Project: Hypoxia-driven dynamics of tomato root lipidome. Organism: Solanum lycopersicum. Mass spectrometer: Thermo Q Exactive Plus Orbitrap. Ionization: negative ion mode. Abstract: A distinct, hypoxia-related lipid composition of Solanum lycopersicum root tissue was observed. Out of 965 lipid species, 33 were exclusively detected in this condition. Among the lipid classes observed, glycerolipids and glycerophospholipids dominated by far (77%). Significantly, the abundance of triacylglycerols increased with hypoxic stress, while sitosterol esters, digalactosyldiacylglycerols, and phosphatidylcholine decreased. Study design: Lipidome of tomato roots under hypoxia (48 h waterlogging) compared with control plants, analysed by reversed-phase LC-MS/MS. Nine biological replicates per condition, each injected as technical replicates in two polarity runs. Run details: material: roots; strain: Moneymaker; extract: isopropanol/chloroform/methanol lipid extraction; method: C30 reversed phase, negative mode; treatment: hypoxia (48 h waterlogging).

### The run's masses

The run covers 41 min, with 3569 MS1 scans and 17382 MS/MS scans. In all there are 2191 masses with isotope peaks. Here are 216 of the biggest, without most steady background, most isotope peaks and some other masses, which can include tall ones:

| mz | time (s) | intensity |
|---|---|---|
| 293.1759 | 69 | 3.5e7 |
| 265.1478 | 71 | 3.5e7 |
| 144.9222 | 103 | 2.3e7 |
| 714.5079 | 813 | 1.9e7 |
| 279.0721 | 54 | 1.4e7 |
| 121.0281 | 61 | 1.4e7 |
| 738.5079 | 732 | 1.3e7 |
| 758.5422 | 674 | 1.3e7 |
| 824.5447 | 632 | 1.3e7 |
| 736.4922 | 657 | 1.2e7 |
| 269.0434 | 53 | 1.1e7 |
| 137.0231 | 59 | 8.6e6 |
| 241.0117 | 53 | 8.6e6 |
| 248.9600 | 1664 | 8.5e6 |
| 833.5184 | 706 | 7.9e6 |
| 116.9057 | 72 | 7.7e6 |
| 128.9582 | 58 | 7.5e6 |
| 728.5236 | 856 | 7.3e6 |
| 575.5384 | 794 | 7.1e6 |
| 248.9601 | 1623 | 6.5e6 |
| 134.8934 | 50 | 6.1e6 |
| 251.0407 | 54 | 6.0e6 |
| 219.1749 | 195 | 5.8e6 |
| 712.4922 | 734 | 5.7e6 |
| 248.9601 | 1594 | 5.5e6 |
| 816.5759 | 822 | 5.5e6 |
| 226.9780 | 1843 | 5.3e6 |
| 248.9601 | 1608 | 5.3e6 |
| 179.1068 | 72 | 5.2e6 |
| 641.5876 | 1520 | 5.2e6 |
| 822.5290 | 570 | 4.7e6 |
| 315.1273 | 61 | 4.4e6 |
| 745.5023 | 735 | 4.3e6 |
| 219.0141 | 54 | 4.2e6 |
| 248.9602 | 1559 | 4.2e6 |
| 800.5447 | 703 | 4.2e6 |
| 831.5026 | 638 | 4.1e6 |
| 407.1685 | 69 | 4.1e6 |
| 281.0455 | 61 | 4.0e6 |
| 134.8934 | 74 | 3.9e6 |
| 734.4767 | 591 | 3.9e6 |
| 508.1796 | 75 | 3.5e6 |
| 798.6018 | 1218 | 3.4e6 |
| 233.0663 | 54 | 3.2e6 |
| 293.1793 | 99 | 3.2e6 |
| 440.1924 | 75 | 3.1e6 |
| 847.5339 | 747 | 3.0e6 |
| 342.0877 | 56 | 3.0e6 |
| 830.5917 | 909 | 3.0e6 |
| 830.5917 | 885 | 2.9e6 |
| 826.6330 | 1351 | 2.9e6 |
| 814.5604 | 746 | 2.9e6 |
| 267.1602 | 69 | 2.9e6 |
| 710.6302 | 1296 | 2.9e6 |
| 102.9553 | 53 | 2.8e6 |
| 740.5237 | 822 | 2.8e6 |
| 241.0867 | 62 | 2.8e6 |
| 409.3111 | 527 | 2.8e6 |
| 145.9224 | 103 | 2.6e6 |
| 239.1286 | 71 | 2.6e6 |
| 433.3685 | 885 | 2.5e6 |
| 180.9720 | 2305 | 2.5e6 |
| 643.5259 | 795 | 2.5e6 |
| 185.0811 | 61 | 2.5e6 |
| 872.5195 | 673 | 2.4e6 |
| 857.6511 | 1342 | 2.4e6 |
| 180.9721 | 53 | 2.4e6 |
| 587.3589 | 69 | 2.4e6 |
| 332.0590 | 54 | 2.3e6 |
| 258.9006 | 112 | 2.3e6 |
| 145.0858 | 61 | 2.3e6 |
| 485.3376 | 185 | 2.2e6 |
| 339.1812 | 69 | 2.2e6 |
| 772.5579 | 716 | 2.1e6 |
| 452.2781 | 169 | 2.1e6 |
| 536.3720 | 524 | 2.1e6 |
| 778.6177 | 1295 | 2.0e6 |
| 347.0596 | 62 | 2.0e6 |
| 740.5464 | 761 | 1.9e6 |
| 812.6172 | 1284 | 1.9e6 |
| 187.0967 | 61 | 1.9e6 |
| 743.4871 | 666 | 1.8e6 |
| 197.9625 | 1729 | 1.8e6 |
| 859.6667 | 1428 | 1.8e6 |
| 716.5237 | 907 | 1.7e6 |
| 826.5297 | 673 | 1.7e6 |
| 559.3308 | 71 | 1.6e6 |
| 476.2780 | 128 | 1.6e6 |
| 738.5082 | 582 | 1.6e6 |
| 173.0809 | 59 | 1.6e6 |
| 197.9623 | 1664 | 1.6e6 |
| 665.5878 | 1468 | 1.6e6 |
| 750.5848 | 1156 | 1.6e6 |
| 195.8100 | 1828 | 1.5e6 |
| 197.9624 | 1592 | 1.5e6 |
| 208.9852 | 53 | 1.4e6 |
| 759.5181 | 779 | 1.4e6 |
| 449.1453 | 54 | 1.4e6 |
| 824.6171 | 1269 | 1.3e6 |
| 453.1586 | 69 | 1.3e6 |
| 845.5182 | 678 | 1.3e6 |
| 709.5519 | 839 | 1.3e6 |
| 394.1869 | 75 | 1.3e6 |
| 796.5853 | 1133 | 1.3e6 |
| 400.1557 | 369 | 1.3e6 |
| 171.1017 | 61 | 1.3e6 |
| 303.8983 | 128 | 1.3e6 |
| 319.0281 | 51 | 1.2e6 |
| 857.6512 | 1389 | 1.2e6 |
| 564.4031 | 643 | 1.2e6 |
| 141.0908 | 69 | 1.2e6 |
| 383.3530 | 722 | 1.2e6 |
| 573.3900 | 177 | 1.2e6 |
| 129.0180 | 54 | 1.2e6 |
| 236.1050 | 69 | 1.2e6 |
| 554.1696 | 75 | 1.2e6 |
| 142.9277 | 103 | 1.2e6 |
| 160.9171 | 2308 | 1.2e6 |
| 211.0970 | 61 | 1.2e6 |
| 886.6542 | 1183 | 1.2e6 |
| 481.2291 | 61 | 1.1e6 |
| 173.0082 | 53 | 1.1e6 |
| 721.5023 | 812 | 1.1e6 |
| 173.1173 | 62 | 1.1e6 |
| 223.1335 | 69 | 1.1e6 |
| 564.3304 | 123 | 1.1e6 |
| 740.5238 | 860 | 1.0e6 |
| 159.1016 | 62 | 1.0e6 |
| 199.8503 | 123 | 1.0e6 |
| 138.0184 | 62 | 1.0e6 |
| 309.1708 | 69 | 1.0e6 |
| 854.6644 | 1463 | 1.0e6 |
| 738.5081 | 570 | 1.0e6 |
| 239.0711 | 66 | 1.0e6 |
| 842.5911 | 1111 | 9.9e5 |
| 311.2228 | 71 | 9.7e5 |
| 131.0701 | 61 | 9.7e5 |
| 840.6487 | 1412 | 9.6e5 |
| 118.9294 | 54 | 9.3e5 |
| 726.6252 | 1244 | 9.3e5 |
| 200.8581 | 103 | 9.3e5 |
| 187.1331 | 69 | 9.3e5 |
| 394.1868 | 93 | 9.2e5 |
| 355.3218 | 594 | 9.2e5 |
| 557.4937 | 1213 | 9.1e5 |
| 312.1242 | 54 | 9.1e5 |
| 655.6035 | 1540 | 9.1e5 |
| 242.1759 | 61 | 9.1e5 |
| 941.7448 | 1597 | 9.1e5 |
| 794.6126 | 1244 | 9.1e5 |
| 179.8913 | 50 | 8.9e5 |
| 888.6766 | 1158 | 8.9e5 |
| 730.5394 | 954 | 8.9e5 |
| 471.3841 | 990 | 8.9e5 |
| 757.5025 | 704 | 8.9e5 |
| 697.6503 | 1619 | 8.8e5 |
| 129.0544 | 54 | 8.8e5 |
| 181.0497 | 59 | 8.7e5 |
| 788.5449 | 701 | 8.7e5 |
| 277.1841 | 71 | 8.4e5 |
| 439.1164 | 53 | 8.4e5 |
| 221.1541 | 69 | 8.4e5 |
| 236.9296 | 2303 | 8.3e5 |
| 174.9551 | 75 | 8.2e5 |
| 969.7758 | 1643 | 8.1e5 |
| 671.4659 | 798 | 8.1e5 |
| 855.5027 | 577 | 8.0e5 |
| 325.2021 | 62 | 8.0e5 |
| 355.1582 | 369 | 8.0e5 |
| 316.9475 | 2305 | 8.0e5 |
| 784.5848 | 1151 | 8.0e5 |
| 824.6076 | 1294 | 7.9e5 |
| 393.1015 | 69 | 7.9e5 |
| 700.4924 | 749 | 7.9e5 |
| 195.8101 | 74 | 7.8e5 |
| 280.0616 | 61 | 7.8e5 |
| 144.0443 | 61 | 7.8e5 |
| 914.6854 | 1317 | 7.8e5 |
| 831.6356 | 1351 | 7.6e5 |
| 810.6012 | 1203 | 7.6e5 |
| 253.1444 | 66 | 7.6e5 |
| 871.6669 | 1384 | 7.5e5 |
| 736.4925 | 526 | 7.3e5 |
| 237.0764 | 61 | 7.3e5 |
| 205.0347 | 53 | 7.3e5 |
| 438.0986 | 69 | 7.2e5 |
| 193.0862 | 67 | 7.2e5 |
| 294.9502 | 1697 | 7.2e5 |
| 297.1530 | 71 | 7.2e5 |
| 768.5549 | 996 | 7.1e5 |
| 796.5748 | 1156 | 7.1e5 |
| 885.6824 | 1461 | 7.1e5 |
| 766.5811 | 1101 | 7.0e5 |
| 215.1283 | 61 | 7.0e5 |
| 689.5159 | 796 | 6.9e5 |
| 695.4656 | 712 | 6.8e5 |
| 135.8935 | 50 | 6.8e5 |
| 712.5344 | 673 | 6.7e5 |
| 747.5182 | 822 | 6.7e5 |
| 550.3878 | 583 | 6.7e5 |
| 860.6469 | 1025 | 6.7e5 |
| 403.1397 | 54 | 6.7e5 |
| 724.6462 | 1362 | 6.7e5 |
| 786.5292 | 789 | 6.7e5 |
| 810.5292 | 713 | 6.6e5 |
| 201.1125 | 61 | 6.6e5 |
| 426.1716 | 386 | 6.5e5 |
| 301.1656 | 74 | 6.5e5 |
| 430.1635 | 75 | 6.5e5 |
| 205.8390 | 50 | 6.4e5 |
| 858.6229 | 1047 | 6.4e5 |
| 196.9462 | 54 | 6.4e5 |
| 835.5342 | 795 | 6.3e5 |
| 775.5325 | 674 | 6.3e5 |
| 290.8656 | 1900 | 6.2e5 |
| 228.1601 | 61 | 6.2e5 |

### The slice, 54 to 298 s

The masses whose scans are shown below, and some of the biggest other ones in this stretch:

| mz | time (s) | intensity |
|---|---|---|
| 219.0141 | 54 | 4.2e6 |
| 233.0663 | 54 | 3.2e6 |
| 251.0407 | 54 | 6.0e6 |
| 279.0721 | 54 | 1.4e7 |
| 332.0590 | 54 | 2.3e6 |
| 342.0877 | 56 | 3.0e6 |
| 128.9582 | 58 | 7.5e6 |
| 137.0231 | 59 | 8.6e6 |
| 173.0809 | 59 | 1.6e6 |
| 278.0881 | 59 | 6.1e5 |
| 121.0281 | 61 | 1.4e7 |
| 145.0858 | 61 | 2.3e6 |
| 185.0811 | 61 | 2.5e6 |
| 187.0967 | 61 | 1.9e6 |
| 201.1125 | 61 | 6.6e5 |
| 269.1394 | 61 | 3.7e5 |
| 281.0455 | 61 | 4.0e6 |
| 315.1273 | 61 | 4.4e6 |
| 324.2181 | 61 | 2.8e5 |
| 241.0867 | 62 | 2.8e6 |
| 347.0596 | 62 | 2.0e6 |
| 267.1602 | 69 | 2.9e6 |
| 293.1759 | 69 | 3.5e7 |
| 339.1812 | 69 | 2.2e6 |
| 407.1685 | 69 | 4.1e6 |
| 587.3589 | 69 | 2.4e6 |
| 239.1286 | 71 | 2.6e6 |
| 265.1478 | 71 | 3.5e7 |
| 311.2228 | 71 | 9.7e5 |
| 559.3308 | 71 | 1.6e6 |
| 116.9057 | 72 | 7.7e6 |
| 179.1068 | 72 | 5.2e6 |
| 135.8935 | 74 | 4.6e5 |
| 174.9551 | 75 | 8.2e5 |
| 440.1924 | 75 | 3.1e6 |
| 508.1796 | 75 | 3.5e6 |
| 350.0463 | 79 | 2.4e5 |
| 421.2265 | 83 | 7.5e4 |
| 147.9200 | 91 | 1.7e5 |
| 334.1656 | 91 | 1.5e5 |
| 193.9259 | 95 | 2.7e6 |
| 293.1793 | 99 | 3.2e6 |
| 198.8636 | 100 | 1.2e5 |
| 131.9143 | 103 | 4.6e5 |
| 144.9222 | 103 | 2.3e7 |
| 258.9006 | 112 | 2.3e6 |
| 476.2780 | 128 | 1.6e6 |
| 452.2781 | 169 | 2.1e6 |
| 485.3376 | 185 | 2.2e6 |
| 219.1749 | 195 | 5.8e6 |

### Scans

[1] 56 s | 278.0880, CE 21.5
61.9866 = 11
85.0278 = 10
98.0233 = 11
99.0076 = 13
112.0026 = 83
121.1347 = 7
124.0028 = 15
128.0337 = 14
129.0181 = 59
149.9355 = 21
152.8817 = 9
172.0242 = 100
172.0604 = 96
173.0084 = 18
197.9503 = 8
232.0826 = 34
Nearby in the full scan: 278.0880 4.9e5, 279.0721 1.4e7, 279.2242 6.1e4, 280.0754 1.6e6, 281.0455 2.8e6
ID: Ion formula C10H16NO8-; adduct and structure open. Class: Carboxylic acids and derivatives.
Assigned peaks: 232.0826 C9H14NO6- loss of CH2O2 | 173.0084 C6H5O6- | 172.0604 C7H10NO4- | 172.0242 C6H6NO5-

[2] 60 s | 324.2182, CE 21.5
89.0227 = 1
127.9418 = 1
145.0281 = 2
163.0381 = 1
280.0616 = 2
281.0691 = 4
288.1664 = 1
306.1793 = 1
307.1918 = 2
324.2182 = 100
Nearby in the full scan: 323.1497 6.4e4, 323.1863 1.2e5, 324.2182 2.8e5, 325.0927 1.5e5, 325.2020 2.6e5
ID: Ion formula probably C18H30NO4-.

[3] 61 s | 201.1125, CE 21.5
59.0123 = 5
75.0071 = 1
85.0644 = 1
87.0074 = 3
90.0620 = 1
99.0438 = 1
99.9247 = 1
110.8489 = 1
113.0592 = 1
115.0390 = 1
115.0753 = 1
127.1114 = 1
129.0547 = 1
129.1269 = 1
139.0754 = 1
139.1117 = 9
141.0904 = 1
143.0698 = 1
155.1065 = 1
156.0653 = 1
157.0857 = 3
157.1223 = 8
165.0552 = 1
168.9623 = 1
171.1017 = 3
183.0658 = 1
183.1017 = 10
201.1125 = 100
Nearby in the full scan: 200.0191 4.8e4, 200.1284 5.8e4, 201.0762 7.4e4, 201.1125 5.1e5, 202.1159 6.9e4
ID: Ion formula C10H17O4-; adduct and structure open.
Assigned peaks: 201.1125 C10H17O4- precursor | 183.1017 C10H15O3- loss of H2O | 171.1017 C9H15O3- loss of CH2O | 157.1223 C9H17O2- loss of CO2 | 139.1117 C9H15O- loss of CH2O3 | 139.0754 C8H11O2- loss of C2H6O2 | 129.0547 C6H9O3- loss of C4H8O | 115.0390 C5H7O3- loss of C5H10O

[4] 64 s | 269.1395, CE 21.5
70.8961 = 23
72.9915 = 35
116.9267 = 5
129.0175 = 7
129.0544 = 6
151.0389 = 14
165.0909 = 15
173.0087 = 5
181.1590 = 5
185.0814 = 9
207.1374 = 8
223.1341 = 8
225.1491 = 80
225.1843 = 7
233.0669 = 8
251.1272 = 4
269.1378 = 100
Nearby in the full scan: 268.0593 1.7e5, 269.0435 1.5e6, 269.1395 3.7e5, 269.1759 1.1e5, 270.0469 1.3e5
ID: Ion formula C14H21O5-; adduct and structure open.
Assigned peaks: 269.1378 C14H21O5- precursor | 225.1491 C13H21O3- loss of CO2 | 223.1341 C13H19O3- loss of CH2O2 | 185.0814 C9H13O4- loss of C5H8O | 181.1590 C12H21O- loss of C2O4

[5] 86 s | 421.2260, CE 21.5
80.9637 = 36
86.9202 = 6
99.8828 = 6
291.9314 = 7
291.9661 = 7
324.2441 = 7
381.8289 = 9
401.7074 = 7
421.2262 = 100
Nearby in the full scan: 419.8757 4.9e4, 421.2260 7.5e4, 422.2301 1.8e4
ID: Ion formula C20H37O7S-; adduct and structure open. This scan alone may not settle the call.

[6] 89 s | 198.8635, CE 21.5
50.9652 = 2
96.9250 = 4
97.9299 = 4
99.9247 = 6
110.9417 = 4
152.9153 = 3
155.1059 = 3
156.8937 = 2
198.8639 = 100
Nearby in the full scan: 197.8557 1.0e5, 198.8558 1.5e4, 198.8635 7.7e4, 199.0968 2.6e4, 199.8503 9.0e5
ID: Likely inorganic or metal-containing ion.

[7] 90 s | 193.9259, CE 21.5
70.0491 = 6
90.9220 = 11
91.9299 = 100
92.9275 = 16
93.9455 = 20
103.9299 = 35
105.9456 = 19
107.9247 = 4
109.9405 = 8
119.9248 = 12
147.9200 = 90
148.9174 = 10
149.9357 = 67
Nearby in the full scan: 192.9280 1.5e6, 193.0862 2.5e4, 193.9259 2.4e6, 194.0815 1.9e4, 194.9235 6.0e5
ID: Likely inorganic or metal-containing ion.

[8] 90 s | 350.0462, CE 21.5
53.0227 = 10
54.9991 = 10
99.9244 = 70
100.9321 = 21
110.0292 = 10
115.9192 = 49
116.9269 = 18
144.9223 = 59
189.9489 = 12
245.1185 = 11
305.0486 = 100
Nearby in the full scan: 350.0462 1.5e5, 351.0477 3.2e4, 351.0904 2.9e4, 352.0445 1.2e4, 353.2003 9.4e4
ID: Likely inorganic or metal-containing ion.

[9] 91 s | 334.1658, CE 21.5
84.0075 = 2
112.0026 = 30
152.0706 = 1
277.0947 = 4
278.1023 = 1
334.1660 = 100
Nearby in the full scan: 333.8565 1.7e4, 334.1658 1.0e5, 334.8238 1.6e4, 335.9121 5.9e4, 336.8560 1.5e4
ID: Ion formula probably C18H24NO5-.

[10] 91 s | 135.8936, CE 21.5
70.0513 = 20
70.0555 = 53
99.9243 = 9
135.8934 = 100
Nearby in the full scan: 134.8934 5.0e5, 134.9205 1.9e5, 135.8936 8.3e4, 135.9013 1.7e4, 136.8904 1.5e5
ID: Likely inorganic or metal-containing ion. This scan alone may not settle the call.

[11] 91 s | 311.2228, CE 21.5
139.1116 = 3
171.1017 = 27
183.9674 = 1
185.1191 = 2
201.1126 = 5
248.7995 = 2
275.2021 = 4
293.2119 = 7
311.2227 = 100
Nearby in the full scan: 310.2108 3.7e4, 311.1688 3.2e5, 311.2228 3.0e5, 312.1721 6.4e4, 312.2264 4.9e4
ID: Ion C18H31O4-, likely [M-H]- of C18H32O4; structure open. The spectrum may be mixed.
Assigned peaks: 311.2227 C18H31O4- precursor | 293.2119 C18H29O3- loss of H2O | 275.2021 C18H27O2- loss of 2 H2O | 201.1126 C10H17O4- | 185.1191 C10H17O3- | 171.1017 C9H15O3-
Candidates for C18H32O4 [M-H]-, with the chance of each: CCCCCC1OC1CC1OC1CCCCCCCC(=O)O: 0.18 | other: 0.82

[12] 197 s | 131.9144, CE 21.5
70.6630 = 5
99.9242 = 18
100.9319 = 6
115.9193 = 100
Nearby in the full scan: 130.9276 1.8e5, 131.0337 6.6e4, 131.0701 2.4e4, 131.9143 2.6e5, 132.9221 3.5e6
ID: Likely inorganic or metal-containing ion. This scan alone may not settle the call.

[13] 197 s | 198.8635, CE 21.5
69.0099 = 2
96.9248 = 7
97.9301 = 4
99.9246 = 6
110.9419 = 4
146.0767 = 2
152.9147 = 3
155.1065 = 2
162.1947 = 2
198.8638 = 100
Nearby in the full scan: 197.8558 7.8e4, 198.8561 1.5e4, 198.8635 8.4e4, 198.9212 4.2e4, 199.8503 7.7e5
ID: Likely inorganic or metal-containing ion.

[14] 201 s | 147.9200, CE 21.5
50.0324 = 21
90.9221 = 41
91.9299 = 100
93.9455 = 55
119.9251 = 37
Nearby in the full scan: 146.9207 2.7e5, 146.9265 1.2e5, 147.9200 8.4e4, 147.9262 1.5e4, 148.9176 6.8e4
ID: Likely inorganic or metal-containing ion.

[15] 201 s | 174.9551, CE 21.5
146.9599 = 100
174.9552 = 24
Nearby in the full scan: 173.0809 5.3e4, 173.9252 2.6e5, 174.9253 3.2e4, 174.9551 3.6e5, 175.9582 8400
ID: Likely inorganic or metal-containing ion.

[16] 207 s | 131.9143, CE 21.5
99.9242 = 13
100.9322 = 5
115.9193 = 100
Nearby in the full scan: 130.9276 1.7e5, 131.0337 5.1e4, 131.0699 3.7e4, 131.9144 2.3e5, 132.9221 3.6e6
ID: Likely inorganic or metal-containing ion. This scan alone may not settle the call.

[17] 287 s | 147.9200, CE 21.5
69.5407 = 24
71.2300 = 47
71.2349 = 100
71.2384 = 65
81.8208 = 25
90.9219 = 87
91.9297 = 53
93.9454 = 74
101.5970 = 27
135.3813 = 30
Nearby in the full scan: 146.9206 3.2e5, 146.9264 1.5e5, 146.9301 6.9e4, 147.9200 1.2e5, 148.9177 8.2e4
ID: Likely inorganic or metal-containing ion.

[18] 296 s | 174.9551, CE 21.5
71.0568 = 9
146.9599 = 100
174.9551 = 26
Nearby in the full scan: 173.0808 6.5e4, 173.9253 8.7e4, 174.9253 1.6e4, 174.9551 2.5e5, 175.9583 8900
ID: Likely inorganic or metal-containing ion.

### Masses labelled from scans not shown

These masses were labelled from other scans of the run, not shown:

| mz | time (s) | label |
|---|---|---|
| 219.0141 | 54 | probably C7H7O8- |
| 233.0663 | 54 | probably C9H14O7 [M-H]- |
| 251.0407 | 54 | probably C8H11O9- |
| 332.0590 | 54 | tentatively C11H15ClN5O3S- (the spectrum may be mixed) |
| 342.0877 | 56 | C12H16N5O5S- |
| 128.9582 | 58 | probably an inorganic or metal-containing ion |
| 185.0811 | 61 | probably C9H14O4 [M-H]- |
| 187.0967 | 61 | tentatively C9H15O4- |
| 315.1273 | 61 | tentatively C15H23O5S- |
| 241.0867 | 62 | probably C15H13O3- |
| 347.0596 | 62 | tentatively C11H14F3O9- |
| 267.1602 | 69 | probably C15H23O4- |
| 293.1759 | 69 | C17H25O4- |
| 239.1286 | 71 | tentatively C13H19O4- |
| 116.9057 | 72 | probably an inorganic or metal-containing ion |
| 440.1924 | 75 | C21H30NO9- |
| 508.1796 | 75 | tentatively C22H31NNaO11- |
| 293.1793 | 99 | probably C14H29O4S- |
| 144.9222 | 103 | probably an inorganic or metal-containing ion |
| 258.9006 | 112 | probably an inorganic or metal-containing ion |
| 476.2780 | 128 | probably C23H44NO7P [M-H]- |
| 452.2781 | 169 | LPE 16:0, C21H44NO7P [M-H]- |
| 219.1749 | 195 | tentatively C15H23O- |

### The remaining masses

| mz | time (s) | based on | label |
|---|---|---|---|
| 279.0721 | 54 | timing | probably [M+HCOO]- of the molecule that gives 233.0663 (C9H14O7) |
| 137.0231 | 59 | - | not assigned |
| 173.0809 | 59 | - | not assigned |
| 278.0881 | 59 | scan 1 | C10H16NO8- |
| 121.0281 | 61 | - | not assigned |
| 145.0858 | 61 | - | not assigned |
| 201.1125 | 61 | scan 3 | C10H17O4- |
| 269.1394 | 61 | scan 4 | C14H21O5- |
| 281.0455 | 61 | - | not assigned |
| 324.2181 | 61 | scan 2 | tentatively C18H30NO4- |
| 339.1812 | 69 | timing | probably [M+HCOO]- of the molecule that gives 293.1759 (C17H26O4) |
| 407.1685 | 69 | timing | probably [M+CF3COO]- of the molecule that gives 293.1759 (C17H26O4) |
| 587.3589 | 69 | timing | probably [2M-H]- of the molecule that gives 293.1759 (C17H26O4) |
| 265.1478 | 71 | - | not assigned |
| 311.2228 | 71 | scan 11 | probably C18H32O4 [M-H]- (the spectrum may be mixed) |
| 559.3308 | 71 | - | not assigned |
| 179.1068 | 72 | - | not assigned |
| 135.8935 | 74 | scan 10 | probably an inorganic or metal-containing ion |
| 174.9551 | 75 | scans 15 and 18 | probably an inorganic or metal-containing ion |
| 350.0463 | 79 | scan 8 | probably an inorganic or metal-containing ion |
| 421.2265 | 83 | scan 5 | probably C20H37O7S- |
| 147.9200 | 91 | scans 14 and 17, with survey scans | probably an isotope peak of 144.9222 |
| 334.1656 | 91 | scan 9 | tentatively C18H24NO5- |
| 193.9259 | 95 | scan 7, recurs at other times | probably an inorganic or metal-containing ion (perhaps background, or a peak's tail) |
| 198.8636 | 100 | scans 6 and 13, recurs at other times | probably an inorganic or metal-containing ion (perhaps background, or a peak's tail) |
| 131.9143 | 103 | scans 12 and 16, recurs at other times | probably an inorganic or metal-containing ion (perhaps background, or a peak's tail) |
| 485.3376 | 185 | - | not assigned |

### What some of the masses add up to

- At 54 s, 2 masses probably come from one molecule, C9H14O7: 233.0663 [M-H]- and 279.0721 [M+HCOO]-.
- At 69 s, 4 masses probably come from one molecule, C17H26O4: 293.1759 [M-H]-, 339.1812 [M+HCOO]-, 407.1685 [M+CF3COO]- and 587.3589 [2M-H]-.